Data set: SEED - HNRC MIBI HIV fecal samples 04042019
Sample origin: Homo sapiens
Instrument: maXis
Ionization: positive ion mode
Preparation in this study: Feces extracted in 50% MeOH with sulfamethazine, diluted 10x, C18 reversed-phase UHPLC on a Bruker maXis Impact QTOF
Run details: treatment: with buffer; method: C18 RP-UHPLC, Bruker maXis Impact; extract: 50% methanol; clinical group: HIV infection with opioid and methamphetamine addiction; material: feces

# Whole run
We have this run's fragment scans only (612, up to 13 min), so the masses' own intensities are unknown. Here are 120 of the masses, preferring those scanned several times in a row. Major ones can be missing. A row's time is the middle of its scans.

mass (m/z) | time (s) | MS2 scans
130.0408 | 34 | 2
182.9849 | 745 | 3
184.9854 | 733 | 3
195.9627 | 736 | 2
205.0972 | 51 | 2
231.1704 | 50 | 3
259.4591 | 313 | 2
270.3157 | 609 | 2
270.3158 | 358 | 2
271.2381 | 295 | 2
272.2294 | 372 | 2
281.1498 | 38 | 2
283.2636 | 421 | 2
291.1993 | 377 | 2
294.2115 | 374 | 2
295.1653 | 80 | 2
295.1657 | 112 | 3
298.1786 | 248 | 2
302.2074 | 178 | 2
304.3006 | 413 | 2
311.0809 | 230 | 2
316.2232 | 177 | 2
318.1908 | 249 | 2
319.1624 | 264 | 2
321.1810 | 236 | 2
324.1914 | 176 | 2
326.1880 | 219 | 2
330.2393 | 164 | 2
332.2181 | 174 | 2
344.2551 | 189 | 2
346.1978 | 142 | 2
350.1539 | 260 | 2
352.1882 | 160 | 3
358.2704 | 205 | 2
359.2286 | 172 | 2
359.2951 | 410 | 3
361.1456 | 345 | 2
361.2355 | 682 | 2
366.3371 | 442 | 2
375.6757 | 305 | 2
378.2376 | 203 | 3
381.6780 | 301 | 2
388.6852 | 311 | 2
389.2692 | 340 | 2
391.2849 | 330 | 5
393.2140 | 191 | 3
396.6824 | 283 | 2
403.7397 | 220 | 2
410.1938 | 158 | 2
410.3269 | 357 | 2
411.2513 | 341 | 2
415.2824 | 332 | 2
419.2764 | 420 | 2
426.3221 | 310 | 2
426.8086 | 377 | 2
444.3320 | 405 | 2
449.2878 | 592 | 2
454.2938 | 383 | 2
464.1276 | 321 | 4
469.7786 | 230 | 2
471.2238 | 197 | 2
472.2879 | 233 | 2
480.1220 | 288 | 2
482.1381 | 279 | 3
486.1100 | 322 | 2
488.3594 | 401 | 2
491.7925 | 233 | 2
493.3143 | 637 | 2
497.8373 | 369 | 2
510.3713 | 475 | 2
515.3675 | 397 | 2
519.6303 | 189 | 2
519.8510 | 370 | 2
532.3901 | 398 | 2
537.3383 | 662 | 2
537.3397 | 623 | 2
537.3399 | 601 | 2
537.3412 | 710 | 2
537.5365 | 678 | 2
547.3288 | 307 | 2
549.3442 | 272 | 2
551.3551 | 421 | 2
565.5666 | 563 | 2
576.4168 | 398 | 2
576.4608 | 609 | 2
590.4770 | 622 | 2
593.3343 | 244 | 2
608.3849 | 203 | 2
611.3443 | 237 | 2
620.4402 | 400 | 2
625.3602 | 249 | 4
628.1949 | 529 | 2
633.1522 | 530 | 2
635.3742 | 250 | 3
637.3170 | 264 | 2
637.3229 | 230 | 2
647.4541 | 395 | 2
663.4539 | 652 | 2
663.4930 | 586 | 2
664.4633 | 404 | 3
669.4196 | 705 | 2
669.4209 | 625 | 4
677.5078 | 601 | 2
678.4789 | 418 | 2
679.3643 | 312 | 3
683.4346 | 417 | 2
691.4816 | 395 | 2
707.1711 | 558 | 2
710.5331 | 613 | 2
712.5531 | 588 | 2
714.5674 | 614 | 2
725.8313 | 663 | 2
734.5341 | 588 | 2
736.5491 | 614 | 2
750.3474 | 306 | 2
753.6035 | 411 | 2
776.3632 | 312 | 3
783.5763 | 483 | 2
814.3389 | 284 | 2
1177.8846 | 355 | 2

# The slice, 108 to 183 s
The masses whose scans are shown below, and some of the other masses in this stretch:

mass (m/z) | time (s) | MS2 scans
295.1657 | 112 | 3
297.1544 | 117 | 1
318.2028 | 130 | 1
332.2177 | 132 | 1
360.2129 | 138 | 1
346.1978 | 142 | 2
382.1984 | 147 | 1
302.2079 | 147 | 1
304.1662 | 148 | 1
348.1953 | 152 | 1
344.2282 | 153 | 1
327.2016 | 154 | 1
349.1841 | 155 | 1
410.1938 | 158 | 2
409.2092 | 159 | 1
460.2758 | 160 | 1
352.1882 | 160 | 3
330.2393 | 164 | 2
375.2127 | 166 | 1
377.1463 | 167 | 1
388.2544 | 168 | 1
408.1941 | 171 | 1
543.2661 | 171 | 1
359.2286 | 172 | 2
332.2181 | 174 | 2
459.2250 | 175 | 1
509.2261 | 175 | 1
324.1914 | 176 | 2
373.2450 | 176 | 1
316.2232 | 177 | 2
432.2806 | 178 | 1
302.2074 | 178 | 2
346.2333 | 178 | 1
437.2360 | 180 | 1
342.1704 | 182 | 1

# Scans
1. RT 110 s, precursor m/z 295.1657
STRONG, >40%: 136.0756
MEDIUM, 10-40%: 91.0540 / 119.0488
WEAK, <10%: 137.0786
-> [M+H]+ of C15H22N2O4: H-Tyr-Leu-OH, CC(C)CC(NC(=O)C(N)Cc1ccc(O)cc1)C(=O)O, or an isomer much like it. Class: Carboxylic acids and derivatives.
Structure candidates for C15H22N2O4 [M+H]+, most likely first:
- H-Tyr-Leu-OH, CC(C)CC(NC(=O)C(N)Cc1ccc(O)cc1)C(=O)O 0.41
- H-Tyr-Ile-OH, CCC(C)C(NC(=O)C(N)Cc1ccc(O)cc1)C(=O)O 0.09
- not listed 0.50
Peak formulas, by exact mass:
- 91.0540: C7H7+
- 119.0488: C8H7O+
- 136.0756: C8H10NO+

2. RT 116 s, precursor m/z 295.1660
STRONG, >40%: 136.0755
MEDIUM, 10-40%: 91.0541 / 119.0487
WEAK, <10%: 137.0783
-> [M+H]+ of C15H22N2O4: H-Tyr-Leu-OH, CC(C)CC(NC(=O)C(N)Cc1ccc(O)cc1)C(=O)O, or an isomer much like it. Class: Carboxylic acids and derivatives.
Structure candidates for C15H22N2O4 [M+H]+, most likely first:
- H-Tyr-Leu-OH, CC(C)CC(NC(=O)C(N)Cc1ccc(O)cc1)C(=O)O 0.41
- H-Tyr-Ile-OH, CCC(C)C(NC(=O)C(N)Cc1ccc(O)cc1)C(=O)O 0.09
- not listed 0.50
Peak formulas, by exact mass:
- 91.0541: C7H7+
- 119.0487: C8H7O+
- 136.0755: C8H10NO+

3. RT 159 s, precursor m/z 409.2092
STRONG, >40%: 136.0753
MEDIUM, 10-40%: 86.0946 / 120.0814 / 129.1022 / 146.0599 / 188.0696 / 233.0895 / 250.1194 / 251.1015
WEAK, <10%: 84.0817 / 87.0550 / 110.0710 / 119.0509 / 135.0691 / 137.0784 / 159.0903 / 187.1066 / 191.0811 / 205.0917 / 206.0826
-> Likely formula C19H28N4O6 ([M+H]+, ion C19H29N4O6+). Class: Polypeptides.
Structure candidates for C19H28N4O6 [M+H]+, most likely first:
- Asn-Tyr-Ile, CCC(C)C(NC(=O)C(Cc1ccc(O)cc1)NC(=O)C(N)CC(N)=O)C(=O)O 0.10
- Asn-Tyr-Leu, CC(C)CC(NC(=O)C(Cc1ccc(O)cc1)NC(=O)C(N)CC(N)=O)C(=O)O 0.07
- not listed 0.83
Peak formulas, by exact mass:
- 84.0817: C5H10N+
- 87.0550: C3H7N2O+
- 110.0710: C5H8N3+
- 120.0814: C8H10N+
- 129.1022: C6H13N2O+
- 136.0753: C8H10NO+
- 146.0599: C9H8NO+
- 191.0811: C10H11N2O2+
- 250.1194: C12H16N3O3+

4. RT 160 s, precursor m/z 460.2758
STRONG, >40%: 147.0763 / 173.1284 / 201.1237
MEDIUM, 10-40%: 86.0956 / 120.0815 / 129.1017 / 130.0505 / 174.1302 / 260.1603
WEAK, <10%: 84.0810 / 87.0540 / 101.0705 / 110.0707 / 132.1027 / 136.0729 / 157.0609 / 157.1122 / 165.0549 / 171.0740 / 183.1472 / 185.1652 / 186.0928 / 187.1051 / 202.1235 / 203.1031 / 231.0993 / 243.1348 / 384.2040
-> Likely formula C20H37N5O7 ([M+H]+, ion C20H38N5O7+).
Peak formulas, by exact mass:
- 84.0810: C5H10N+
- 86.0956: C5H12N+
- 101.0705: C4H9N2O+
- 110.0707: C5H8N3+
- 120.0815: C8H10N+
- 129.1017: C6H13N2O+
- 130.0505: C5H8NO3+
- 132.1027: C6H14NO2+
- 147.0763: C5H11N2O3+
- 157.0609: C6H9N2O3+
- 165.0549: C9H9O3+
- 173.1284: C8H17N2O2+
- 185.1652: C10H21N2O+
- 201.1237: C9H17N2O3+
- 202.1235: C13H16NO+
- 203.1031: C8H15N2O4+
- 260.1603: C11H22N3O4+

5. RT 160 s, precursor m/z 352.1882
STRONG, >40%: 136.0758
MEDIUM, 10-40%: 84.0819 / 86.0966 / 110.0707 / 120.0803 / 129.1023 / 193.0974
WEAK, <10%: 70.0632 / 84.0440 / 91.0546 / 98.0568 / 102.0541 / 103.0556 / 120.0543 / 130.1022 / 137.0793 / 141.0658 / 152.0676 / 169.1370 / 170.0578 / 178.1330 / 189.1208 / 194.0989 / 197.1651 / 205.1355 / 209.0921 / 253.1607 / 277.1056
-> Likely formula C17H25N3O5 ([M+H]+, ion C17H26N3O5+).
Structure candidates for C17H25N3O5 [M+H]+, most likely first:
- Gly-Tyr-Leu, CC(C)CC(NC(=O)C(Cc1ccc(O)cc1)NC(=O)CN)C(=O)O 0.07
- Gly-Leu-Tyr, CC(C)CC(NC(=O)CN)C(=O)NC(Cc1ccc(O)cc1)C(=O)O 0.04
- not listed 0.89
Peak formulas, by exact mass:
- 84.0440: C4H6NO+
- 86.0966: C5H12N+
- 91.0546: C7H7+
- 102.0541: C4H8NO2+
- 110.0707: C5H8N3+
- 120.0803: C8H10N+
- 129.1023: C6H13N2O+
- 136.0758: C8H10NO+
- 141.0658: C6H9N2O2+
- 178.1330: C10H16N3+
- 193.0974: C10H13N2O2+
- 197.1651: C11H21N2O+
- 209.0921: C10H13N2O3+

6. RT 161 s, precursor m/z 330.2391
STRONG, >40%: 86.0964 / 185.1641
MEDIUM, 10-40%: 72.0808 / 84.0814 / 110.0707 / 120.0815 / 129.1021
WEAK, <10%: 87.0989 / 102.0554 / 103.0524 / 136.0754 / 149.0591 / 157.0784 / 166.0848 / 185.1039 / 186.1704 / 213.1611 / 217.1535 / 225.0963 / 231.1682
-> Likely formula C16H31N3O4 ([M+H]+, ion C16H32N3O4+).
Structure candidates for C16H31N3O4 [M+H]+, most likely first:
- Leu-Val-Val, CC(C)CC(N)C(=O)NC(C(=O)NC(C(=O)O)C(C)C)C(C)C 0.11
- Ile-Val-Val, CCC(C)C(N)C(=O)NC(C(=O)NC(C(=O)O)C(C)C)C(C)C 0.05
- Val-Ile-Val, CCC(C)C(NC(=O)C(N)C(C)C)C(=O)NC(C(=O)O)C(C)C 0.05
- Val-Leu-Val, CC(C)CC(NC(=O)C(N)C(C)C)C(=O)NC(C(=O)O)C(C)C 0.03
- not listed 0.76
Peak formulas, by exact mass:
- 72.0808: C4H10N+
- 84.0814: C5H10N+
- 86.0964: C5H12N+
- 102.0554: C4H8NO2+
- 110.0707: C5H8N3+
- 120.0815: C8H10N+
- 129.1021: C6H13N2O+
- 136.0754: C8H10NO+
- 149.0591: C9H9O2+
- 185.1641: C10H21N2O+

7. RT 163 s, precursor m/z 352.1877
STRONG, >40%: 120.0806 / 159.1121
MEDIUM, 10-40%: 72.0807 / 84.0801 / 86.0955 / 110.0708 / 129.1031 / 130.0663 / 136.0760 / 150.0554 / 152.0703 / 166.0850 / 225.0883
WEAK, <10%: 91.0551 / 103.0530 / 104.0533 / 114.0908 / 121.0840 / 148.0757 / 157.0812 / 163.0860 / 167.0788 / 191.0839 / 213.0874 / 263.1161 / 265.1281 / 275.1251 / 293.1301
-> Tentatively Val-Ser-Phe, CC(C)C(N)C(=O)NC(CO)C(=O)NC(Cc1ccccc1)C(=O)O or a related isomer (C17H25N3O5, [M+H]+).
Peak formulas, by exact mass:
- 72.0807: C4H10N+
- 84.0801: C5H10N+
- 86.0955: C5H12N+
- 91.0551: C7H7+
- 110.0708: C5H8N3+
- 114.0908: C6H12NO+
- 120.0806: C8H10N+
- 129.1031: C6H13N2O+
- 136.0760: C8H10NO+
- 148.0757: C9H10NO+
- 150.0554: C8H8NO2+
- 152.0703: C8H10NO2+
- 159.1121: C7H15N2O2+
- 163.0860: C9H11N2O+
- 213.0874: C9H13N2O4+

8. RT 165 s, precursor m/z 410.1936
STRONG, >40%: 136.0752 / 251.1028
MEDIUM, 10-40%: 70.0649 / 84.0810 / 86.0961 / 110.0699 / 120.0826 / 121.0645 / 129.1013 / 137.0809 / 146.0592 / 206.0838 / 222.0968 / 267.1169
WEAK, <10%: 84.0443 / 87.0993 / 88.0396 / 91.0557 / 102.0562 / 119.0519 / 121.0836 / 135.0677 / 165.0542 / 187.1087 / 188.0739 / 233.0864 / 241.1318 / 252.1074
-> Likely formula C19H27N3O7 ([M+H]+, ion C19H28N3O7+). Class: Polypeptides.
Structure candidates for C19H27N3O7 [M+H]+, most likely first:
- Asp-Tyr-Ile, CCC(C)C(NC(=O)C(Cc1ccc(O)cc1)NC(=O)C(N)CC(=O)O)C(=O)O 0.10
- Asp-Tyr-Leu, CC(C)CC(NC(=O)C(Cc1ccc(O)cc1)NC(=O)C(N)CC(=O)O)C(=O)O 0.09
- not listed 0.81
Peak formulas, by exact mass:
- 70.0649: C4H8N+
- 84.0443: C4H6NO+
- 84.0810: C5H10N+
- 86.0961: C5H12N+
- 88.0396: C3H6NO2+
- 121.0645: C8H9O+
- 129.1013: C6H13N2O+
- 136.0752: C8H10NO+
- 146.0592: C9H8NO+
- 165.0542: C9H9O3+
- 206.0838: C14H10N2+•
- 222.0968: C8H16NO6+
- 251.1028: C12H15N2O4+

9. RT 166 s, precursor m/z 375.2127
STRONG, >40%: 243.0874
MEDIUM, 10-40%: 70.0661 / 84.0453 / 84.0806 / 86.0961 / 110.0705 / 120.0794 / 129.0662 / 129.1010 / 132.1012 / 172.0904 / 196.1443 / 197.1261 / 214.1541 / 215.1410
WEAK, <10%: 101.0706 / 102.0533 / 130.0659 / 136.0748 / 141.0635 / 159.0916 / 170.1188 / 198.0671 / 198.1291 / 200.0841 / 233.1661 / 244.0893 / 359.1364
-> Tentative composition C17H31N2O7+. This spectrum alone may not be enough to confirm it.

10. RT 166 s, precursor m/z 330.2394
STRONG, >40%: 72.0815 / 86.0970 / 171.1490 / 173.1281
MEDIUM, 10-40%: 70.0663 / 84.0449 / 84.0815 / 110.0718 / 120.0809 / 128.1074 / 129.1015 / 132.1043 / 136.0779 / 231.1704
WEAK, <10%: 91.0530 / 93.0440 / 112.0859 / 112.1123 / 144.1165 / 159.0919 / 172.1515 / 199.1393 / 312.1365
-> Likely formula C16H31N3O4 ([M+H]+, ion C16H32N3O4+).
Peak formulas, by exact mass:
- 72.0815: C4H10N+
- 84.0449: C4H6NO+
- 84.0815: C5H10N+
- 86.0970: C5H12N+
- 93.0440: C5H5N2+
- 110.0718: C5H8N3+
- 112.1123: C7H14N+
- 120.0809: C8H10N+
- 128.1074: C7H14NO+
- 129.1015: C6H13N2O+
- 159.0919: C10H11N2+
- 171.1490: C9H19N2O+
- 173.1281: C8H17N2O2+
- 231.1704: C11H23N2O3+ loss of C5H9NO

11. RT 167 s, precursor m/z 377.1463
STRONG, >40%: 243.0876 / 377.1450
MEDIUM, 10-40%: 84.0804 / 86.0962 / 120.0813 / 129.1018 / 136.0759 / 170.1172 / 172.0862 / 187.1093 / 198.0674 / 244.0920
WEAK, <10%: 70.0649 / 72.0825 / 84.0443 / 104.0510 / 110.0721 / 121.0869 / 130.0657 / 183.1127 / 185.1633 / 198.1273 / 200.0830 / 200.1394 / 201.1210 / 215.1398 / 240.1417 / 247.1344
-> Likely Riboflavin, Cc1cc2nc3c(=O)[nH]c(=O)nc-3n(CC(O)C(O)C(O)CO)c2cc1C (C17H20N4O6, [M+H]+). Class: Pteridines and derivatives.
Structure candidates for C17H20N4O6 [M+H]+, most likely first:
- Riboflavin, Cc1cc2nc3c(=O)[nH]c(=O)nc-3n(CC(O)C(O)C(O)CO)c2cc1C 0.78
- Cc1cc2nc(-c3nnco3)c(=O)n(CC(O)C(O)C(O)CO)c2cc1C 0.07
- Cc1cc2nc3[nH]c(=O)n(CC(O)C(O)C(O)CO)c(=O)c3nc2cc1C 0.05
- not listed 0.10
Peak formulas, by exact mass:
- 70.0649: C4H8N+
- 84.0443: C4H6NO+
- 84.0804: C5H10N+
- 86.0962: C5H12N+
- 110.0721: C5H8N3+
- 120.0813: C8H10N+
- 129.1018: C6H13N2O+
- 130.0657: C9H8N+
- 136.0759: C8H10NO+
- 170.1172: C9H16NO2+
- 172.0862: C10H10N3+
- 183.1127: C9H15N2O2+
- 187.1093: C11H13N3+•
- 198.0674: C13H10O2+•
- 198.1273: C14H16N+
- 243.0876: C12H11N4O2+ from *n1c2nc(=O)[nH]c(=O)c-2nc2cc(C)c(C)cc21
- 377.1450: precursor

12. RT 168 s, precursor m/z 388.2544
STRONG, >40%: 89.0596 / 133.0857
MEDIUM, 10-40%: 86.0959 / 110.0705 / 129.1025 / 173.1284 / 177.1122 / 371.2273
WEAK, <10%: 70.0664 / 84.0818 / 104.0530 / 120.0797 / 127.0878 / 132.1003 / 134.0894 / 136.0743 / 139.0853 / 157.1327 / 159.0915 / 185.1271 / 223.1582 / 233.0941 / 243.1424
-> Likely Octaethylene glycol, OCCOCCOCCOCCOCCOCCOCCOCCO (C16H34O9, [M+NH4]+). Class: Organooxygen compounds. This scan alone may not settle the call.
Structure candidates for C16H34O9 [M+NH4]+, most likely first:
- Octaethylene glycol, OCCOCCOCCOCCOCCOCCOCCOCCO 0.82
- not listed 0.18
Peak formulas, by exact mass:
- 89.0596: C4H9O2+ from *CCOCCO
- 133.0857: C6H13O3+ from *CCOCCOCCO
- 177.1122: C8H17O4+ from *CCOCCOCCOCCO
- 371.2273: C16H35O9+ loss of NH3

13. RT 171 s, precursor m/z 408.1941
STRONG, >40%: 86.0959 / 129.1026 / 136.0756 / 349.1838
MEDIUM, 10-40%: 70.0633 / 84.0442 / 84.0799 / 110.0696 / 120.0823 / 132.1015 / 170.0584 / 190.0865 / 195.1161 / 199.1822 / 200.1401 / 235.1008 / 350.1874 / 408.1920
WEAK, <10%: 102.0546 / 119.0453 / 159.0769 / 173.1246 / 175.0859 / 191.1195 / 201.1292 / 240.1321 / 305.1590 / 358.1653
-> Fragments with one fitting formula: 159.0769 C6H11N2O3+, 136.0756 C8H10NO+, 132.1015 C6H14NO2+, 129.1026 C6H13N2O+, 102.0546 C4H8NO2+, 86.0959 C5H12N+, 84.0442 C4H6NO+. Formula: undetermined. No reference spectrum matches.

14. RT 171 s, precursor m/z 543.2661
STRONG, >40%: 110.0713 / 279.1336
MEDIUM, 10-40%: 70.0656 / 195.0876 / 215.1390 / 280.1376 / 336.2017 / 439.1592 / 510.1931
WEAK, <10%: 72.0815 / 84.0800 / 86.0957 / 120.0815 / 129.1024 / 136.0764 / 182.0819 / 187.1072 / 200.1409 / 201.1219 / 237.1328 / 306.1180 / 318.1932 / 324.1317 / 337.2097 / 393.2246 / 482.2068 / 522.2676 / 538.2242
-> Fragments with one fitting formula: 129.1024 C6H13N2O+, 110.0713 C5H8N3+, 70.0656 C4H8N+. Ranked ion formulas (unconfirmed): C24H39N4O10+ 0.09. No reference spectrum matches.

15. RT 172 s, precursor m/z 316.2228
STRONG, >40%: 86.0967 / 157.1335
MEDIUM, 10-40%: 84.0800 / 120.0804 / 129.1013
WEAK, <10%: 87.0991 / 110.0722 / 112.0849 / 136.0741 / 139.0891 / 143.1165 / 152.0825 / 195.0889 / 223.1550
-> Likely formula C15H29N3O4 ([M+H]+, ion C15H30N3O4+).
Structure candidates for C15H29N3O4 [M+H]+, most likely first:
- Ala-Ile-Ile, CCC(C)C(NC(=O)C(NC(=O)C(C)N)C(C)CC)C(=O)O 0.08
- Ala-Ile-Leu, CCC(C)C(NC(=O)C(C)N)C(=O)NC(CC(C)C)C(=O)O 0.06
- Ala-Leu-Ile, CCC(C)C(NC(=O)C(CC(C)C)NC(=O)C(C)N)C(=O)O 0.05
- Ala-Leu-Leu, CC(C)CC(NC(=O)C(CC(C)C)NC(=O)C(C)N)C(=O)O 0.03
- not listed 0.78
Peak formulas, by exact mass:
- 84.0800: C5H10N+
- 86.0967: C5H12N+
- 120.0804: C8H10N+
- 129.1013: C6H13N2O+
- 152.0825: C7H10N3O+
- 157.1335: C8H17N2O+

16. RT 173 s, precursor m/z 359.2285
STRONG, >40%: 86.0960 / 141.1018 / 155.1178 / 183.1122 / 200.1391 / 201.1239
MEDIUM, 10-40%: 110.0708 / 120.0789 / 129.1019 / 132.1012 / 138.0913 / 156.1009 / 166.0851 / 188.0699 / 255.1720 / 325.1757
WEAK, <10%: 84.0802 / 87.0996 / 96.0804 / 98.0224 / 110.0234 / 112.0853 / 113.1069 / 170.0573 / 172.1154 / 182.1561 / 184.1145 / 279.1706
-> Tentatively Asn-Leu-Ile, CCC(C)C(NC(=O)C(CC(C)C)NC(=O)C(N)CC(N)=O)C(=O)O or a related isomer (C16H30N4O5, [M+H]+). Class: Polypeptides.
Peak formulas, by exact mass:
- 84.0802: C5H10N+
- 86.0960: C5H12N+
- 96.0804: C6H10N+
- 110.0234: C5H4NO2+
- 110.0708: C5H8N3+
- 113.1069: C6H13N2+
- 129.1019: C6H13N2O+
- 132.1012: C6H14NO2+
- 138.0913: C8H12NO+
- 141.1018: C7H13N2O+
- 155.1178: C8H15N2O+
- 166.0851: C7H10N4O+•
- 183.1122: C9H15N2O2+
- 188.0699: C11H10NO2+
- 200.1391: C9H18N3O2+
- 201.1239: C9H17N2O3+
- 279.1706: C15H23N2O3+

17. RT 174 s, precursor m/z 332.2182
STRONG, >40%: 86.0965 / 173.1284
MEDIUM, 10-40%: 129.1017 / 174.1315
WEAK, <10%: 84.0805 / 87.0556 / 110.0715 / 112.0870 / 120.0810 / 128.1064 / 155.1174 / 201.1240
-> Likely formula C15H29N3O5 ([M+H]+, ion C15H30N3O5+). Class: Carboxylic acids and derivatives.
Structure candidates for C15H29N3O5 [M+H]+, most likely first:
- Ser-Ile-Ile, CCC(C)C(NC(=O)C(NC(=O)C(N)CO)C(C)CC)C(=O)O 0.16
- Ser-Ile-Leu, CCC(C)C(NC(=O)C(N)CO)C(=O)NC(CC(C)C)C(=O)O 0.10
- Ser-Leu-Leu, CC(C)CC(NC(=O)C(CC(C)C)NC(=O)C(N)CO)C(=O)O 0.04
- Ser-Leu-Ile, CCC(C)C(NC(=O)C(CC(C)C)NC(=O)C(N)CO)C(=O)O 0.04
- not listed 0.66
Peak formulas, by exact mass:
- 84.0805: C5H10N+
- 86.0965: C5H12N+
- 87.0556: C3H7N2O+
- 110.0715: C5H8N3+
- 112.0870: C5H10N3+
- 120.0810: C8H10N+
- 128.1064: C7H14NO+
- 129.1017: C6H13N2O+
- 155.1174: C8H15N2O+
- 173.1284: C8H17N2O2+
- 201.1240: C9H17N2O3+

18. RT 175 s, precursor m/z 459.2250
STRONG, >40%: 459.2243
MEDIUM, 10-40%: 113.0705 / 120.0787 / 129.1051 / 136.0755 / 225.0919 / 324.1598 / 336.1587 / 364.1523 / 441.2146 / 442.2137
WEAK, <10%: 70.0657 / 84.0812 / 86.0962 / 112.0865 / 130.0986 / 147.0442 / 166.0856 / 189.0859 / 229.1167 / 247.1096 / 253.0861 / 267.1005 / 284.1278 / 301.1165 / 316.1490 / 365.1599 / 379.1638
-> Precursor loses H2O to 441.2146. Fragments with one fitting formula: 136.0755 C8H10NO+, 113.0705 C5H9N2O+, 112.0865 C5H10N3+, 86.0962 C5H12N+, 84.0812 C5H10N+. Formula: undetermined. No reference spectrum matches.

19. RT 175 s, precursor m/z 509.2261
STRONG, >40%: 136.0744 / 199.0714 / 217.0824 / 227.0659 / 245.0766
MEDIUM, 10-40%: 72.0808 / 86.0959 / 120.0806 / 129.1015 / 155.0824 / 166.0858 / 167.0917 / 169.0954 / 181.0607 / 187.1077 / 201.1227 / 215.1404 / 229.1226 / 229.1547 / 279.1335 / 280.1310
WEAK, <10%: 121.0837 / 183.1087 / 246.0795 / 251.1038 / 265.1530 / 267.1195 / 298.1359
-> Likely formula C23H32N4O9 ([M+H]+, ion C23H33N4O9+).
Structure candidates for C23H32N4O9 [M+H]+, most likely first:
- CC(C)C(NC(=O)C(CC(=O)O)NC(=O)C(N)CCC(=O)O)C(=O)NC(Cc1ccccc1)C(=O)O (in silico) 0.17
- not listed 0.83
Peak formulas, by exact mass:
- 72.0808: C4H10N+
- 86.0959: C5H12N+
- 120.0806: C8H10N+
- 129.1015: C6H13N2O+
- 136.0744: C6H8N4+•
- 155.0824: C7H11N2O2+
- 166.0858: C9H12NO2+
- 181.0607: C8H9N2O3+
- 183.1087: C4H15N4O4+
- 187.1077: C8H15N2O3+
- 199.0714: C8H11N2O4+
- 201.1227: C9H17N2O3+
- 217.0824: C8H13N2O5+
- 227.0659: C9H11N2O5+
- 229.1226: C15H17O2+
- 229.1547: C11H21N2O3+
- 245.0766: C9H13N2O6+
- 267.1195: C9H19N2O7+
- 279.1335: C14H19N2O4+

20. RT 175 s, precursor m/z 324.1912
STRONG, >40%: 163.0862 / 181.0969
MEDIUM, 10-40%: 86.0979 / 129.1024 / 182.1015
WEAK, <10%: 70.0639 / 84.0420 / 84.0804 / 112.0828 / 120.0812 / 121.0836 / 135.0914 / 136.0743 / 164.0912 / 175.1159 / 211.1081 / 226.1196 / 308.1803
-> Fragments with one fitting formula: 163.0862 C9H11N2O+, 135.0914 C8H11N2+, 129.1024 C6H13N2O+, 120.0812 C8H10N+, 84.0804 C5H10N+. Ranked ion formulas (unconfirmed): C16H26N3O4+ 0.12. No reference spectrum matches.

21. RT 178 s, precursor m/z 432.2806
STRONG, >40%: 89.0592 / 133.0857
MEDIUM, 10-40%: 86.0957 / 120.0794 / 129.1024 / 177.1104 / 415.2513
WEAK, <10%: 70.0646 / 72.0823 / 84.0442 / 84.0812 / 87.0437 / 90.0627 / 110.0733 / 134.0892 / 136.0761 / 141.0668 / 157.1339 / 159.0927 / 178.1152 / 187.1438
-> Likely Nonaethylene glycol, OCCOCCOCCOCCOCCOCCOCCOCCOCCO (C18H38O10, [M+NH4]+). Class: Organooxygen compounds.
Structure candidates for C18H38O10 [M+NH4]+, most likely first:
- Nonaethylene glycol, OCCOCCOCCOCCOCCOCCOCCOCCOCCO 0.80
- not listed 0.20
Peak formulas, by exact mass:
- 87.0437: C4H7O2+
- 89.0592: C4H9O2+ from *CCOCCO
- 133.0857: C6H13O3+ from *CCOCCOCCO

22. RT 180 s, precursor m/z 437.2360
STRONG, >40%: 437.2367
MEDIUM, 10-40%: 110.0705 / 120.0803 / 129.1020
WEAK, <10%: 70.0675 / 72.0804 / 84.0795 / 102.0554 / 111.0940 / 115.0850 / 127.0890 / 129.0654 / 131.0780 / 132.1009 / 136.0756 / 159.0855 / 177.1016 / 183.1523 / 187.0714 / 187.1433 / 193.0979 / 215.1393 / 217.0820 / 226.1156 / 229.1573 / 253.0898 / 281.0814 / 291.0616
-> Appears at about the same time as scan 21, and together they fit one molecule, C18H38O10, as [M+NH4]+ there and [M+Na]+ here. Going by this scan only: Fragments with one fitting formula: 136.0756 C8H10NO+, 129.1020 C6H13N2O+, 129.0654 C5H9N2O2+, 120.0803 C8H10N+, 102.0554 C4H8NO2+, 72.0804 C4H10N+. Formula: undetermined. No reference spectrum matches.

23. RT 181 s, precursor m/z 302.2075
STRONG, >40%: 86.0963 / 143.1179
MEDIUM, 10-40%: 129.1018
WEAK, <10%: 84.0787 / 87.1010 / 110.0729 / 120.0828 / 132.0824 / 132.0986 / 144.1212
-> Likely formula C14H27N3O4 ([M+H]+, ion C14H28N3O4+).
Peak formulas, by exact mass:
- 86.0963: C5H12N+
- 129.1018: C6H13N2O+
- 143.1179: C7H15N2O+

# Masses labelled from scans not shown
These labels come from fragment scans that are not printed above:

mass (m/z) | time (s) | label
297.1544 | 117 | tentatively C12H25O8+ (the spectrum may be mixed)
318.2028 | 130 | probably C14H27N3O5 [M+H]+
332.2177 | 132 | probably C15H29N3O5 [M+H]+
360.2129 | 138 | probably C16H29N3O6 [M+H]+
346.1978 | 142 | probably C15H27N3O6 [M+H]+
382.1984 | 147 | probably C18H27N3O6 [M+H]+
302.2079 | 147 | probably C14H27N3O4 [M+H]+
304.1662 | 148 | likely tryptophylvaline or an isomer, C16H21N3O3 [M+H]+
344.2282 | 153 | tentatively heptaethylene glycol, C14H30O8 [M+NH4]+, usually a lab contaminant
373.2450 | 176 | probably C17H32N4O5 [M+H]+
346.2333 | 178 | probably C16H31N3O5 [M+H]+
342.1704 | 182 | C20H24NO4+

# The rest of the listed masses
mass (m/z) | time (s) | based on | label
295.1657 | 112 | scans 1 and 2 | H-Tyr-Leu-OH or an isomer, C15H22N2O4 [M+H]+
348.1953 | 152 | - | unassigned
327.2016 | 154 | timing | probably [M+H]+ of the molecule that gives 344.2282 (tentatively heptaethylene glycol), usually a lab contaminant
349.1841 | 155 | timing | probably [M+Na]+ of the molecule that gives 344.2282 (tentatively heptaethylene glycol), usually a lab contaminant
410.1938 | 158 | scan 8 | probably C19H27N3O7 [M+H]+
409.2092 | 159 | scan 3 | probably C19H28N4O6 [M+H]+
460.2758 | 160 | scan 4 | probably C20H37N5O7 [M+H]+
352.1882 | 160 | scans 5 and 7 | tentatively Val-Ser-Phe or an isomer, C17H25N3O5 [M+H]+
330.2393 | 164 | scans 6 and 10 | probably C16H31N3O4 [M+H]+
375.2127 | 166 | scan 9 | tentatively C17H31N2O7+
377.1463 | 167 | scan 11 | likely Riboflavin, C17H20N4O6 [M+H]+
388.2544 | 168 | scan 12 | likely Octaethylene glycol, C16H34O9 [M+NH4]+, usually a lab contaminant
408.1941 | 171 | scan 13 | unassigned
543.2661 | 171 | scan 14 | unassigned
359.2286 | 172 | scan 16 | tentatively Asn-Leu-Ile or an isomer, C16H30N4O5 [M+H]+
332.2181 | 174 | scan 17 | probably C15H29N3O5 [M+H]+
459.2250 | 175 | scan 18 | unassigned
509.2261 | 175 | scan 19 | probably C23H32N4O9 [M+H]+
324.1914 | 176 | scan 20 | unassigned
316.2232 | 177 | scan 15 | probably C15H29N3O4 [M+H]+
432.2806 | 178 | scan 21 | likely Nonaethylene glycol, C18H38O10 [M+NH4]+, usually a lab contaminant
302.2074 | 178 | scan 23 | probably C14H27N3O4 [M+H]+
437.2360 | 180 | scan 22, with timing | probably [M+Na]+ of the molecule that gives 432.2806 (likely Nonaethylene glycol), usually a lab contaminant

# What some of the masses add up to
- At 153 s, 3 masses probably come from one molecule, tentatively heptaethylene glycol (C14H30O8), usually a lab contaminant: 344.2282 [M+NH4]+, 327.2016 [M+H]+ and 349.1841 [M+Na]+.
- At 178 s, 2 masses probably come from one molecule, likely Nonaethylene glycol (C18H38O10), usually a lab contaminant: 432.2806 [M+NH4]+ and 437.2360 [M+Na]+.